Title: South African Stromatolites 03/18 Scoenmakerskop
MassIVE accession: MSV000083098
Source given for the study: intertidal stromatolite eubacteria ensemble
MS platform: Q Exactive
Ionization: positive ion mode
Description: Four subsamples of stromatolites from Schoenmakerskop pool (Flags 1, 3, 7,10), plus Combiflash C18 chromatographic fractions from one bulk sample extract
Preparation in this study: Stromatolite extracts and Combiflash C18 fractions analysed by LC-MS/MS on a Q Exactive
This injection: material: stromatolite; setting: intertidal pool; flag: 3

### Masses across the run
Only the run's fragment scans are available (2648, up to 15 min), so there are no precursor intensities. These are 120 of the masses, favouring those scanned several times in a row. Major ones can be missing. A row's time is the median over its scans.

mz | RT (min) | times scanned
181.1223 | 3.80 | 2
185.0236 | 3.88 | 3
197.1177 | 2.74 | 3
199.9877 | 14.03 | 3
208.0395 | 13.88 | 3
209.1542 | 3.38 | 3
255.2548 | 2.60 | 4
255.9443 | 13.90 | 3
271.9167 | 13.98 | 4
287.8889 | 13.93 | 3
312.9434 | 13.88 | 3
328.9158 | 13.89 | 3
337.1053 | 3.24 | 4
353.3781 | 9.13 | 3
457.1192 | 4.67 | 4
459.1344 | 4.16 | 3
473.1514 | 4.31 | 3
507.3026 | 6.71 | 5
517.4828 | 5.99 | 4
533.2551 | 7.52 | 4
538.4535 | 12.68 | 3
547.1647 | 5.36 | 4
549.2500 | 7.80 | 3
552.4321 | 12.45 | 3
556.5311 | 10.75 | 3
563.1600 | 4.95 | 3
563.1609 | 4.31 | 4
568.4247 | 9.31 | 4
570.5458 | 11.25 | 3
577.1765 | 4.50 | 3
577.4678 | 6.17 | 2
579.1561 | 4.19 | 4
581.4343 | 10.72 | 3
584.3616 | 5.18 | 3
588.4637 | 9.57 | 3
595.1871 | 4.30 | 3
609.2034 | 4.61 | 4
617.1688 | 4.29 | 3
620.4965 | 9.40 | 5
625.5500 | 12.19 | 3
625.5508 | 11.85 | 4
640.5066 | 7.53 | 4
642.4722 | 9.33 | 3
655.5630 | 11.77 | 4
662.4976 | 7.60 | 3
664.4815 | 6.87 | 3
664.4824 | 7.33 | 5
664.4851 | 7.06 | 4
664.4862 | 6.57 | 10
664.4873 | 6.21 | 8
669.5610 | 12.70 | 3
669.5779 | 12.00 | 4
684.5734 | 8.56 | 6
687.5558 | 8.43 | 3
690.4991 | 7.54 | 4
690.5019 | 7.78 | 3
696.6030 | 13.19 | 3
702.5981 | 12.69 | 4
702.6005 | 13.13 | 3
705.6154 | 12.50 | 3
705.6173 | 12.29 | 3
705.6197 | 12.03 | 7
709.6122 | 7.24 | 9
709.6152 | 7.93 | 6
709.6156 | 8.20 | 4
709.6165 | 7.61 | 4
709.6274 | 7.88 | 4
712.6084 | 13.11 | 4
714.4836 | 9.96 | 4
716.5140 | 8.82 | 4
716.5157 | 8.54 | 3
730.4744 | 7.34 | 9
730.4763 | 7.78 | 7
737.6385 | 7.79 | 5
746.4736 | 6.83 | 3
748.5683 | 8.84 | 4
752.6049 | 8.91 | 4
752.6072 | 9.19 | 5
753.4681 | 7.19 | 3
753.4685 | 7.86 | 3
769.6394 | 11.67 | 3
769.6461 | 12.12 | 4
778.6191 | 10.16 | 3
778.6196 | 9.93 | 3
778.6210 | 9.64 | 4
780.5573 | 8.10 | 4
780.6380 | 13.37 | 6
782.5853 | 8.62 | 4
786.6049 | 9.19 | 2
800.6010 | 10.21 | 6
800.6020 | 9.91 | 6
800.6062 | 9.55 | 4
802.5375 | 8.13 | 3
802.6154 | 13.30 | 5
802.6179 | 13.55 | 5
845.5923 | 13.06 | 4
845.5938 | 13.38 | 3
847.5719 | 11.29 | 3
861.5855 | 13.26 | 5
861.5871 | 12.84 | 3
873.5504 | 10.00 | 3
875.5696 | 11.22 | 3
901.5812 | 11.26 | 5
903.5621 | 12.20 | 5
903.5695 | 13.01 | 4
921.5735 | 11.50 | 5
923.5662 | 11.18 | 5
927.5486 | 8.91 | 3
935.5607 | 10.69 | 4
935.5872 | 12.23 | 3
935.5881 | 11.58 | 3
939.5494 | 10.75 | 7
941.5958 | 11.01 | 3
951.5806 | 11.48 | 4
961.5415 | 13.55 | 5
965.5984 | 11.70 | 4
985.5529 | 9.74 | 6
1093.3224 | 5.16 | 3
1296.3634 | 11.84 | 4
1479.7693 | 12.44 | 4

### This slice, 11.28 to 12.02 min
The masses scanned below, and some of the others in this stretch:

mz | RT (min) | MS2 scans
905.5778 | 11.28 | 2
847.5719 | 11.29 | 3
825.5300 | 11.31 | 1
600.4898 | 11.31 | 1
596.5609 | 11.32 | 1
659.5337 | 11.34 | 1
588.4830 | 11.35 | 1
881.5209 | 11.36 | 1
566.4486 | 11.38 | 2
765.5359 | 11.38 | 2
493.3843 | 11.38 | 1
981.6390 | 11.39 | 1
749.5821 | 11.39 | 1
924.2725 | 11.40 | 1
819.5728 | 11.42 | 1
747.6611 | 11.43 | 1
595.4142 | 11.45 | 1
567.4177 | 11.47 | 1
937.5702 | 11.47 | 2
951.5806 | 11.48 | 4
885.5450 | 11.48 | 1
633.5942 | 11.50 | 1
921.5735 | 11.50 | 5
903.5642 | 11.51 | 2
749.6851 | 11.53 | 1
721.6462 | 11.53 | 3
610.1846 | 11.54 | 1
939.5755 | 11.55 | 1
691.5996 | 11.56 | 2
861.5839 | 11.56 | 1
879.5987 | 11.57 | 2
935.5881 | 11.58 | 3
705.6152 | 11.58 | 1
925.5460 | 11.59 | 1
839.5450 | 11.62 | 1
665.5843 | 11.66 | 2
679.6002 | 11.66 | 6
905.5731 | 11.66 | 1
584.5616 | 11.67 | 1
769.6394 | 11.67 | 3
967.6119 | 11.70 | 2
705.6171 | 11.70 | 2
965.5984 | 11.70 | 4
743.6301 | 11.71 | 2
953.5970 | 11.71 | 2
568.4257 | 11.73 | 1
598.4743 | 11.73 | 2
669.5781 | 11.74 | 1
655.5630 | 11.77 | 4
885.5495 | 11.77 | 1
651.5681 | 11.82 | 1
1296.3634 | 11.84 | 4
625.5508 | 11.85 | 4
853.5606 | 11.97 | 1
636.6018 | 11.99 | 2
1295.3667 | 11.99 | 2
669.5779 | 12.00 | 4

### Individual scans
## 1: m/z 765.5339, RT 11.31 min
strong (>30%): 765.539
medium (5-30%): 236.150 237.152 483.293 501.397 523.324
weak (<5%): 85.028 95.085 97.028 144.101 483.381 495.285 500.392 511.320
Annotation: Fragments with one fitting formula: 95.085 C7H11+, 85.028 C4H5O2+. No confident formula. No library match.

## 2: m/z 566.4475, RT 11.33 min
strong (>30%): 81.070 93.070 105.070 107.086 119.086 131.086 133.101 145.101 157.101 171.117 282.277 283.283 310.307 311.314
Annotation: Fragments with one fitting formula: 171.117 C13H15+, 157.101 C12H13+, 145.101 C11H13+, 133.101 C10H13+, 131.086 C10H11+, 119.086 C9H11+, 107.086 C8H11+, 105.070 C8H9+, 93.070 C7H9+, 81.070 C6H9+. No confident formula. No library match.

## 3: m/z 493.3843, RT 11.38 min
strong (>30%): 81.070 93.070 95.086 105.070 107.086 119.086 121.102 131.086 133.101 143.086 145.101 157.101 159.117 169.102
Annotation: Fragments with one fitting formula: 169.102 C13H13+, 159.117 C12H15+, 157.101 C12H13+, 145.101 C11H13+, 143.086 C11H11+, 133.101 C10H13+, 131.086 C10H11+, 121.102 C9H13+, 119.086 C9H11+, 107.086 C8H11+, 105.070 C8H9+, 95.086 C7H11+, 93.070 C7H9+, 81.070 C6H9+. Ranked ion formulas (unconfirmed): C37H49+ 0.41. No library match.

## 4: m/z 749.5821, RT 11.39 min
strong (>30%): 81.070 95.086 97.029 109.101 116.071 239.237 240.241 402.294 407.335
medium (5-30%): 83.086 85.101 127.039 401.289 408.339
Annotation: C40H82N2O8P+; most likely C40H78NO8P as [M+NH4]+. No structure assigned.
Assigned peaks:
- 239.237: C16H31O+
- 127.039: C6H7O3+
- 116.071: C5H10NO2+
- 109.101: C8H13+
- 97.029: C5H5O2+
- 95.086: C7H11+
- 85.101: C6H13+
- 83.086: C6H11+
- 81.070: C6H9+

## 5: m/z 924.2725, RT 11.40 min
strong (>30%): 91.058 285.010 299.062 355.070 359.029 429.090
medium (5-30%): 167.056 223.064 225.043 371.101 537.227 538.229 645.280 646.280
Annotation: Reads as siloxane background ion.

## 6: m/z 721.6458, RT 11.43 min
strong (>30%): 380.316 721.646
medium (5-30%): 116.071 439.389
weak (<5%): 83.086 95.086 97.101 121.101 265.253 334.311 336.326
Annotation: Fragments with one fitting formula: 116.071 C5H10NO2+, 97.101 C7H13+, 83.086 C6H11+. Ranked ion formulas (unconfirmed): C44H85N2O5+ 0.15. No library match.

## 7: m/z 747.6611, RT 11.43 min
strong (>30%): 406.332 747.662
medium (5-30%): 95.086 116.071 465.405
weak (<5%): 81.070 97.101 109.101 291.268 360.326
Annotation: Fragments with one fitting formula: 116.071 C5H10NO2+, 109.101 C8H13+, 95.086 C7H11+, 81.070 C6H9+. Ranked ion formulas (unconfirmed): C46H87N2O5+ 0.13. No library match.

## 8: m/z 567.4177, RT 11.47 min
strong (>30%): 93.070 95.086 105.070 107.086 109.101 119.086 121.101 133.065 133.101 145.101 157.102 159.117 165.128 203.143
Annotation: C40H55O2+; most likely C40H54O2 as [M+H]+. No structure assigned.
Assigned peaks:
- 203.143: C14H19O+
- 165.128: C11H17O+
- 159.117: C12H15+
- 157.102: C12H13+
- 145.101: C11H13+
- 133.101: C10H13+
- 133.065: C9H9O+
- 121.101: C9H13+
- 119.086: C9H11+
- 109.101: C8H13+
- 107.086: C8H11+
- 105.070: C8H9+
- 95.086: C7H11+
- 93.070: C7H9+
Candidates for C40H54O2 [M+H]+, with the chance of each:
- 3'-Hydroxyechinenone, CC(C=CC=C(C)C=CC1=C(C)CC(O)CC1(C)C)=CC=CC=C(C)C=CC=C(C)C=CC1=C(C)C(=O)CCC1(C)C (0.17)
- 4'-hydroxyechinenone, CC(C=CC=C(C)C=CC1=C(C)C(=O)CCC1(C)C)=CC=CC=C(C)C=CC=C(C)C=CC1=C(C)C(O)CCC1(C)C (0.10)
- CC(C=CC=C(C)C=CC1=C(C)C(=O)CCC1(C)C)=CC=CC=C(C)C=CC=C(C)C=CC1=C(C)CCC(O)C1(C)C (0.04)
- other (0.69)

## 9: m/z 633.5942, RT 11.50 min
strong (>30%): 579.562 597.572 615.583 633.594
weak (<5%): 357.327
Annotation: Ion formula probably C40H77N2O3+.
Assigned peaks:
- 633.594: C40H77N2O3+ (precursor)
- 615.583: C40H75N2O2+
- 597.572: C40H73N2O+
- 579.562: C40H71N2+

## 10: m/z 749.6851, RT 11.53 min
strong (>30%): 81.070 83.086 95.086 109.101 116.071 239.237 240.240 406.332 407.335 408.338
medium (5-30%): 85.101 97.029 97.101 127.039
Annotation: Fragments with one fitting formula: 116.071 C5H10NO2+, 109.101 C8H13+, 97.101 C7H13+, 95.086 C7H11+, 85.101 C6H13+, 83.086 C6H11+, 81.070 C6H9+. No confident formula. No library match.

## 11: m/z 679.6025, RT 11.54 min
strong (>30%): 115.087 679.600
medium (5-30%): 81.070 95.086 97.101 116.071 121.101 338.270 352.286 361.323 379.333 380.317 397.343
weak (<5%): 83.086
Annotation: C41H79N2O5+; most likely C41H78N2O5 as [M+H]+. No structure assigned.
Assigned peaks:
- 679.600: C41H79N2O5+ (precursor)
- 397.343: C23H45N2O3+
- 380.317: C23H42NO3+
- 379.333: C23H43N2O2+
- 361.323: C23H41N2O+
- 352.286: C21H38NO3+
- 338.270: C20H36NO3+
- 121.101: C9H13+
- 116.071: C5H10NO2+
- 115.087: C5H11N2O+
- 97.101: C7H13+
- 95.086: C7H11+
- 83.086: C6H11+
- 81.070: C6H9+
Candidates for C41H78N2O5 [M+H]+, with the chance of each:
- CCCCCCCCC=CCCCCCCCC(=O)OC(CCCCCCCCCCCCCCC)CC(=O)NC(CCCN)C(=O)O (in silico) (0.10)
- CCCCCCCCC=CCCCCCCCC(=O)OC(CCCCCCCCC)CCCCCCCC(=O)NC(CCCN)C(=O)O (0.10)
- other (0.80)

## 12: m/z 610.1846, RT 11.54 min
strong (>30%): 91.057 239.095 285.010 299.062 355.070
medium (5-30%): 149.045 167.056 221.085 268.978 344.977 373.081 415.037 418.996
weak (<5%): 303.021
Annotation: Reads as siloxane background ion.

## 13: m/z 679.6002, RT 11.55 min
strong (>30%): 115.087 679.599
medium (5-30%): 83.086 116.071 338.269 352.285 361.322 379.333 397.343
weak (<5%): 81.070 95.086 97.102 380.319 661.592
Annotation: C41H79N2O5+; most likely C41H78N2O5 as [M+H]+. No structure assigned. Class: Carboxylic acids and derivatives.
Assigned peaks:
- 679.599: C41H79N2O5+ (precursor)
- 661.592: C41H77N2O4+
- 397.343: C23H45N2O3+
- 380.319: C23H42NO3+
- 379.333: C23H43N2O2+
- 361.322: C23H41N2O+
- 352.285: C21H38NO3+
- 338.269: C20H36NO3+
- 116.071: C5H10NO2+
- 115.087: C5H11N2O+
- 97.102: C7H13+
- 95.086: C7H11+
- 83.086: C6H11+
- 81.070: C6H9+
Candidates for C41H78N2O5 [M+H]+, with the chance of each:
- CCCCCCCCC=CCCCCCCCC(=O)OC(CCCCCCCCCCCCCCC)CC(=O)NC(CCCN)C(=O)O (in silico) (0.10)
- CCCCCCCCC=CCCCCCCCC(=O)OC(CCCCCCCCC)CCCCCCCC(=O)NC(CCCN)C(=O)O (0.10)
- other (0.80)

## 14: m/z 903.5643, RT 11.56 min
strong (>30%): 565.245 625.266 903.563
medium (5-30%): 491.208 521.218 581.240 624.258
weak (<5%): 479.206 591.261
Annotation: C55H75N4O7+; most likely C55H74N4O7 as [M+H]+. No structure assigned. This scan alone may not settle the call.
Assigned peaks:
- 903.563: C55H75N4O7+ (precursor)
- 625.266: C35H37N4O7+
- 624.258: C35H36N4O7+•
- 591.261: C35H35N4O5+
- 581.240: C33H33N4O6+
- 565.245: C33H33N4O5+
- 521.218: C31H29N4O4+

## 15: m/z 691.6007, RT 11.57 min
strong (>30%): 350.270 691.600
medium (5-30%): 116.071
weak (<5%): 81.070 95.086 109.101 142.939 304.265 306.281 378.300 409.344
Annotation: Fragments with one fitting formula: 116.071 C5H10NO2+, 109.101 C8H13+, 95.086 C7H11+, 81.070 C6H9+. Ranked ion formulas (unconfirmed): C42H79N2O5+ 0.12. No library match.

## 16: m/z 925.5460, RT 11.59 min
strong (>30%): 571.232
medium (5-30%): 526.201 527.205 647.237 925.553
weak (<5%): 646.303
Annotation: Comes out with scan 14, and together they fit one molecule, C55H74N4O7, as [M+H]+ there and [M+Na]+ here. So this ion is probably C55H74N4NaO7+.

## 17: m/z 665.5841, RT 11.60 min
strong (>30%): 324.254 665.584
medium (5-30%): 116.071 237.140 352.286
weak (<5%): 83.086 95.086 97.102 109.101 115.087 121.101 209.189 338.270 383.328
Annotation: Ion formula probably C40H77N2O5+. This spectrum alone may not be enough to confirm it.
Assigned peaks:
- 665.584: C40H77N2O5+ (precursor)
- 383.328: C22H43N2O3+
- 352.286: C21H38NO3+
- 338.270: C20H36NO3+
- 324.254: C19H34NO3+
- 237.140: C16H17N2+
- 209.189: C14H25O+
- 121.101: C9H13+
- 116.071: C5H10NO2+
- 115.087: C5H11N2O+
- 109.101: C8H13+
- 97.102: C7H13+
- 95.086: C7H11+
- 83.086: C6H11+
Candidates for C40H76N2O5 [M+H]+, with the chance of each:
- CCCCCCCCC=CCCCCCCCC(=O)OC(CCCCCCCC)CCCCCCCC(=O)NC(CCCN)C(=O)O (0.04)
- CCCCCCCCCCCCCC(CC(=O)NC(CCCN)C(=O)O)OC(=O)CCCCCCCCCC1CC1CCCCCC (0.03)
- CCCCCCCCC=CCCCCCCCC(=O)OC(CCCCCCCCCCCCCC)CC(=O)NC(CCCN)C(=O)O (in silico) (0.03)
- other (0.90)

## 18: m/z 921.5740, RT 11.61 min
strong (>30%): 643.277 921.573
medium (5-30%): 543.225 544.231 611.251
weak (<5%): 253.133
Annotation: Ion formula probably C55H77N4O8+.
Assigned peaks:
- 921.573: C55H77N4O8+ (precursor)
- 643.277: C35H39N4O8+
- 611.251: C34H35N4O7+
- 544.231: C32H34NO7+
- 543.225: C30H31N4O6+
- 253.133: C16H17N2O+

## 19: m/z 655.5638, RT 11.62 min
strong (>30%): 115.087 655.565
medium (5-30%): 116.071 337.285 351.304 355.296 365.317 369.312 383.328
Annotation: C38H75N2O6+; most likely C38H74N2O6 as [M+H]+. No structure assigned.
Assigned peaks:
- 655.565: C38H75N2O6+ (precursor)
- 383.328: C22H43N2O3+
- 369.312: C21H41N2O3+
- 365.317: C22H41N2O2+
- 355.296: C20H39N2O3+
- 351.304: C26H39+
- 337.285: C20H37N2O2+
- 116.071: C5H10NO2+
- 115.087: C5H11N2O+
Candidates for C38H74N2O6 [M+H]+, with the chance of each:
- CC(C)CCCCCCCCCCCC(CC(=O)NC(CCCN)C(=O)O)OC(=O)CC(O)CCCCCCCCCCC(C)C (in silico) (0.09)
- CC(C)CCCCCCCCCCCC(O)CC(=O)NC(CCCNC(=O)CC(O)CCCCCCCCCCC(C)C)C(=O)O (in silico) (0.03)
- other (0.88)

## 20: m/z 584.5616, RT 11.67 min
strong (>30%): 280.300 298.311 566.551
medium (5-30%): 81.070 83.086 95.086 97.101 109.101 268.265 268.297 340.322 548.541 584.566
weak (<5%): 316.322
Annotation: C36H74NO4+; most likely C36H73NO4 as [M+H]+. No structure assigned.
Assigned peaks:
- 584.566: C36H74NO4+ (precursor)
- 566.551: C36H72NO3+
- 548.541: C36H70NO2+
- 340.322: C21H42NO2+
- 316.322: C19H42NO2+
- 298.311: C19H40NO+
- 280.300: C19H38N+
- 268.265: C17H34NO+
- 109.101: C8H13+
- 97.101: C7H13+
- 95.086: C7H11+
- 83.086: C6H11+
- 81.070: C6H9+

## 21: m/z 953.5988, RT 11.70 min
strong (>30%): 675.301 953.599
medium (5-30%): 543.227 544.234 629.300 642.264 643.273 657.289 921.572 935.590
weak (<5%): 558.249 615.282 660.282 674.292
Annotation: Mass differences fit H2O to 935.590, CH4O to 921.572. No confident formula. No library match.

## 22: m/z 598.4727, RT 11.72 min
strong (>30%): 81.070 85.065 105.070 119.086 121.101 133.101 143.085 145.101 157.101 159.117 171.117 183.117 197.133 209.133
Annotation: Fragments with one fitting formula: 171.117 C13H15+, 159.117 C12H15+, 157.101 C12H13+, 145.101 C11H13+, 143.085 C11H11+, 133.101 C10H13+, 121.101 C9H13+, 119.086 C9H11+, 105.070 C8H9+, 81.070 C6H9+. No confident formula. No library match.

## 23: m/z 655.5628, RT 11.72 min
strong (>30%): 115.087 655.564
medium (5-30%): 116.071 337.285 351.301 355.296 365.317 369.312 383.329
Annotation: C38H75N2O6+; most likely C38H74N2O6 as [M+H]+. No structure assigned.
Assigned peaks:
- 655.564: C38H75N2O6+ (precursor)
- 383.329: C22H43N2O3+
- 369.312: C21H41N2O3+
- 365.317: C22H41N2O2+
- 355.296: C20H39N2O3+
- 351.301: C21H39N2O2+
- 337.285: C20H37N2O2+
- 116.071: C5H10NO2+
- 115.087: C5H11N2O+
Candidates for C38H74N2O6 [M+H]+, with the chance of each:
- CC(C)CCCCCCCCCCCC(CC(=O)NC(CCCN)C(=O)O)OC(=O)CC(O)CCCCCCCCCCC(C)C (in silico) (0.09)
- CC(C)CCCCCCCCCCCC(O)CC(=O)NC(CCCNC(=O)CC(O)CCCCCCCCCCC(C)C)C(=O)O (in silico) (0.03)
- other (0.88)

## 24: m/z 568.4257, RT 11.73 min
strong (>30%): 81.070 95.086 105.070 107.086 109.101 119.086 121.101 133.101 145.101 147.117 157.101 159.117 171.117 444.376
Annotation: Fragments with one fitting formula: 171.117 C13H15+, 159.117 C12H15+, 157.101 C12H13+, 147.117 C11H15+, 145.101 C11H13+, 133.101 C10H13+, 121.101 C9H13+, 119.086 C9H11+, 109.101 C8H13+, 107.086 C8H11+, 105.070 C8H9+, 95.086 C7H11+, 81.070 C6H9+. No confident formula. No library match.

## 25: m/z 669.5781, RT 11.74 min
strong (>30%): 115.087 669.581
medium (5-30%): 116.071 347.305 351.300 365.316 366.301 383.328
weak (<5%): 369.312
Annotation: C39H77N2O6+; most likely C39H76N2O6 as [M+H]+. No structure assigned.
Assigned peaks:
- 669.581: C39H77N2O6+ (precursor)
- 383.328: C22H43N2O3+
- 369.312: C21H41N2O3+
- 366.301: C22H40NO3+
- 365.316: C22H41N2O2+
- 351.300: C21H39N2O2+
- 347.305: C22H39N2O+
- 116.071: C5H10NO2+
- 115.087: C5H11N2O+
Candidates for C39H76N2O6 [M+H]+, with the chance of each:
- CCCCCCCCCCCCCCCC(CC(=O)NC(CCCN)C(=O)O)OC(=O)CC(O)CCCCCCCCCCCCC (in silico) (0.06)
- CC(C)CCCCCCCCCCCC(O)CC(=O)OC(CCCCCCCCCCCC(C)C)CC(=O)NC(CCCN)C(=O)O (in silico) (0.04)
- other (0.90)

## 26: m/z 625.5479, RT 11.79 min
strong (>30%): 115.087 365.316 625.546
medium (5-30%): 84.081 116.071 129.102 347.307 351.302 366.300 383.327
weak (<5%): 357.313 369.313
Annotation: Tentative: NAOrn with 2 chains, 32:0 in total (C37H72N2O5, [M+H]+). Sum composition; the individual chains are not resolved.
Assigned peaks:
- 625.546: C37H73N2O5+ (precursor)
- 383.327: C22H43N2O3+
- 366.300: C22H40NO3+
- 365.316: C22H41N2O2+
- 357.313: C20H41N2O3+
- 116.071: C5H10NO2+
- 115.087: C5H11N2O+

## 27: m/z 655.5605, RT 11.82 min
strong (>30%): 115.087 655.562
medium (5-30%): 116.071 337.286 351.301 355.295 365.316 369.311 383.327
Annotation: C38H75N2O6+; most likely C38H74N2O6 as [M+H]+. No structure assigned.
Assigned peaks:
- 655.562: C38H75N2O6+ (precursor)
- 383.327: C22H43N2O3+
- 369.311: C21H41N2O3+
- 365.316: C22H41N2O2+
- 355.295: C20H39N2O3+
- 351.301: C21H39N2O2+
- 337.286: C20H37N2O2+
- 116.071: C5H10NO2+
- 115.087: C5H11N2O+
Candidates for C38H74N2O6 [M+H]+, with the chance of each:
- CC(C)CCCCCCCCCCCC(CC(=O)NC(CCCN)C(=O)O)OC(=O)CC(O)CCCCCCCCCCC(C)C (in silico) (0.09)
- CC(C)CCCCCCCCCCCC(O)CC(=O)NC(CCCNC(=O)CC(O)CCCCCCCCCCC(C)C)C(=O)O (in silico) (0.03)
- other (0.88)

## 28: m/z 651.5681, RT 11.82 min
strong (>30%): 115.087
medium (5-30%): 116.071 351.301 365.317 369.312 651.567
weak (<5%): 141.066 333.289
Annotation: C39H75N2O5+; most likely C39H74N2O5 as [M+H]+. No structure assigned. Class: Carboxylic acids and derivatives.
Assigned peaks:
- 651.567: C39H75N2O5+ (precursor)
- 369.312: C21H41N2O3+
- 365.317: C22H41N2O2+
- 351.301: C21H39N2O2+
- 333.289: C21H37N2O+
- 141.066: C6H9N2O2+
- 116.071: C5H10NO2+
- 115.087: C5H11N2O+
Candidates for C39H74N2O5 [M+H]+, with the chance of each:
- CCCCCCCCC=CCCCCCCCC(=O)OC(CCCCCCCCCCCCC)CC(=O)NC(CCCN)C(=O)O (in silico) (0.09)
- CCCCCCCCC=CCCCCCCCC(=O)OC(CCCCCCCC)CCCCCCC(=O)NC(CCCN)C(=O)O (0.07)
- other (0.84)

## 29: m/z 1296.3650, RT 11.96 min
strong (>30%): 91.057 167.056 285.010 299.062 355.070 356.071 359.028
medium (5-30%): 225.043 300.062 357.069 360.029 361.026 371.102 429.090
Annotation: Reads as siloxane background ion.

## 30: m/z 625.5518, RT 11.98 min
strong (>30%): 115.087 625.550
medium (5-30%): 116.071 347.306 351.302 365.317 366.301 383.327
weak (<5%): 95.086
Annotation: C37H73N2O5+; most likely C37H72N2O5 as [M+H]+. No structure assigned. Class: Carboxylic acids and derivatives.
Assigned peaks:
- 625.550: C37H73N2O5+ (precursor)
- 383.327: C22H43N2O3+
- 366.301: C22H40NO3+
- 365.317: C22H41N2O2+
- 351.302: C21H39N2O2+
- 116.071: C5H10NO2+
- 115.087: C5H11N2O+
- 95.086: C7H11+
Candidates for C37H72N2O5 [M+H]+, with the chance of each:
- Ornithine-containing lipid, CC(C)CCCCCCCCCCCC(=O)OC(CCCCCCCCCCCC(C)C)CC(=O)NC(CCCN)C(=O)O (0.14)
- CCCCCCCCCCCCCCCC(=O)OC(CCCCCCCC)CCCCCCC(=O)NC(CCCN)C(=O)O (0.04)
- other (0.82)

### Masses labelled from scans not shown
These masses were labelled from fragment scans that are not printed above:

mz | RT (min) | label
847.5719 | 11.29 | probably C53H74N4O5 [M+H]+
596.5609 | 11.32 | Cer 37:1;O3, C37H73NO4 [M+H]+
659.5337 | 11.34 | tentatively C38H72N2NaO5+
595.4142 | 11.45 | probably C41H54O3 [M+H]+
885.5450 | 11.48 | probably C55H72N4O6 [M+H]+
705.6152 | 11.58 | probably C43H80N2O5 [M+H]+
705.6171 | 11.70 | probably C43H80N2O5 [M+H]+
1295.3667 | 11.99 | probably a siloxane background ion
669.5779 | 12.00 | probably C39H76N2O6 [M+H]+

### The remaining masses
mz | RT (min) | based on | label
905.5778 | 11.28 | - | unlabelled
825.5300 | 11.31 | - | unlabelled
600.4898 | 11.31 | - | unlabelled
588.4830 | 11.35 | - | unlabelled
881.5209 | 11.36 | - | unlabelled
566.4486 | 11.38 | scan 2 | unlabelled
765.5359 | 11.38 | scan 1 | unlabelled
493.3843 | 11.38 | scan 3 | unlabelled
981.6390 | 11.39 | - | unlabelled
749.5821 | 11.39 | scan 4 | probably C40H78NO8P [M+NH4]+
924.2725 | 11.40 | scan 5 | probably a siloxane background ion
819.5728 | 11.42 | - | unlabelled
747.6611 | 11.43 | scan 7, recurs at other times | unlabelled (perhaps background, or a peak's tail)
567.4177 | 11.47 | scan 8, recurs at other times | probably C40H54O2 [M+H]+ (perhaps background, or a peak's tail)
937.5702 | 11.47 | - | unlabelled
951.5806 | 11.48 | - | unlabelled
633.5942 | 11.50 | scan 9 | tentatively C40H77N2O3+
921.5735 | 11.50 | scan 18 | tentatively C55H77N4O8+
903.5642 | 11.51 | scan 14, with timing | probably [M+H]+ of the molecule that gives 925.5460 (C55H74N4O7)
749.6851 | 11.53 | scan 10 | unlabelled
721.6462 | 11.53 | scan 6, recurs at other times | unlabelled (perhaps background, or a peak's tail)
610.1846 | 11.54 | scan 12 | probably a siloxane background ion
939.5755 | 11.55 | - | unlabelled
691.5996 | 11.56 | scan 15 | unlabelled
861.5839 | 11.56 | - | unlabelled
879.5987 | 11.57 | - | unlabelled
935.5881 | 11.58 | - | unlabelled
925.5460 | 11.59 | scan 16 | probably C55H74N4O7 [M+Na]+
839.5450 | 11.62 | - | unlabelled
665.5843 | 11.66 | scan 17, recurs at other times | tentatively C40H77N2O5+ (perhaps background, or a peak's tail)
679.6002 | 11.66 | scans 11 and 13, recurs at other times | probably C41H78N2O5 [M+H]+ (perhaps background, or a peak's tail)
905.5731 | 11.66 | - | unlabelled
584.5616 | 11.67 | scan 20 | probably C36H73NO4 [M+H]+
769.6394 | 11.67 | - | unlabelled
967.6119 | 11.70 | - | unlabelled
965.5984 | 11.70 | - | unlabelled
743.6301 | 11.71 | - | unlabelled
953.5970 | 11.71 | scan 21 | unlabelled
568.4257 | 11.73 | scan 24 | unlabelled
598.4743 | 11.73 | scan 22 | unlabelled
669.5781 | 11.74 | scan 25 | probably C39H76N2O6 [M+H]+
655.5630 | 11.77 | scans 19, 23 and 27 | probably C38H74N2O6 [M+H]+
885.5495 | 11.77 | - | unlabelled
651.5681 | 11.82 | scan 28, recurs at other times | probably C39H74N2O5 [M+H]+ (perhaps background, or a peak's tail)
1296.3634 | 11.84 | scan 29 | probably a siloxane background ion
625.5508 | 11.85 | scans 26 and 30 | tentatively NAOrn with 2 chains, 32:0 in total or an isomer, C37H72N2O5 [M+H]+
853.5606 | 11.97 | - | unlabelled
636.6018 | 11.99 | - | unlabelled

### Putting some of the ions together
- At 11.59 min, 2 masses probably come from one molecule, C55H74N4O7: 925.5460 [M+Na]+ and 903.5642 [M+H]+.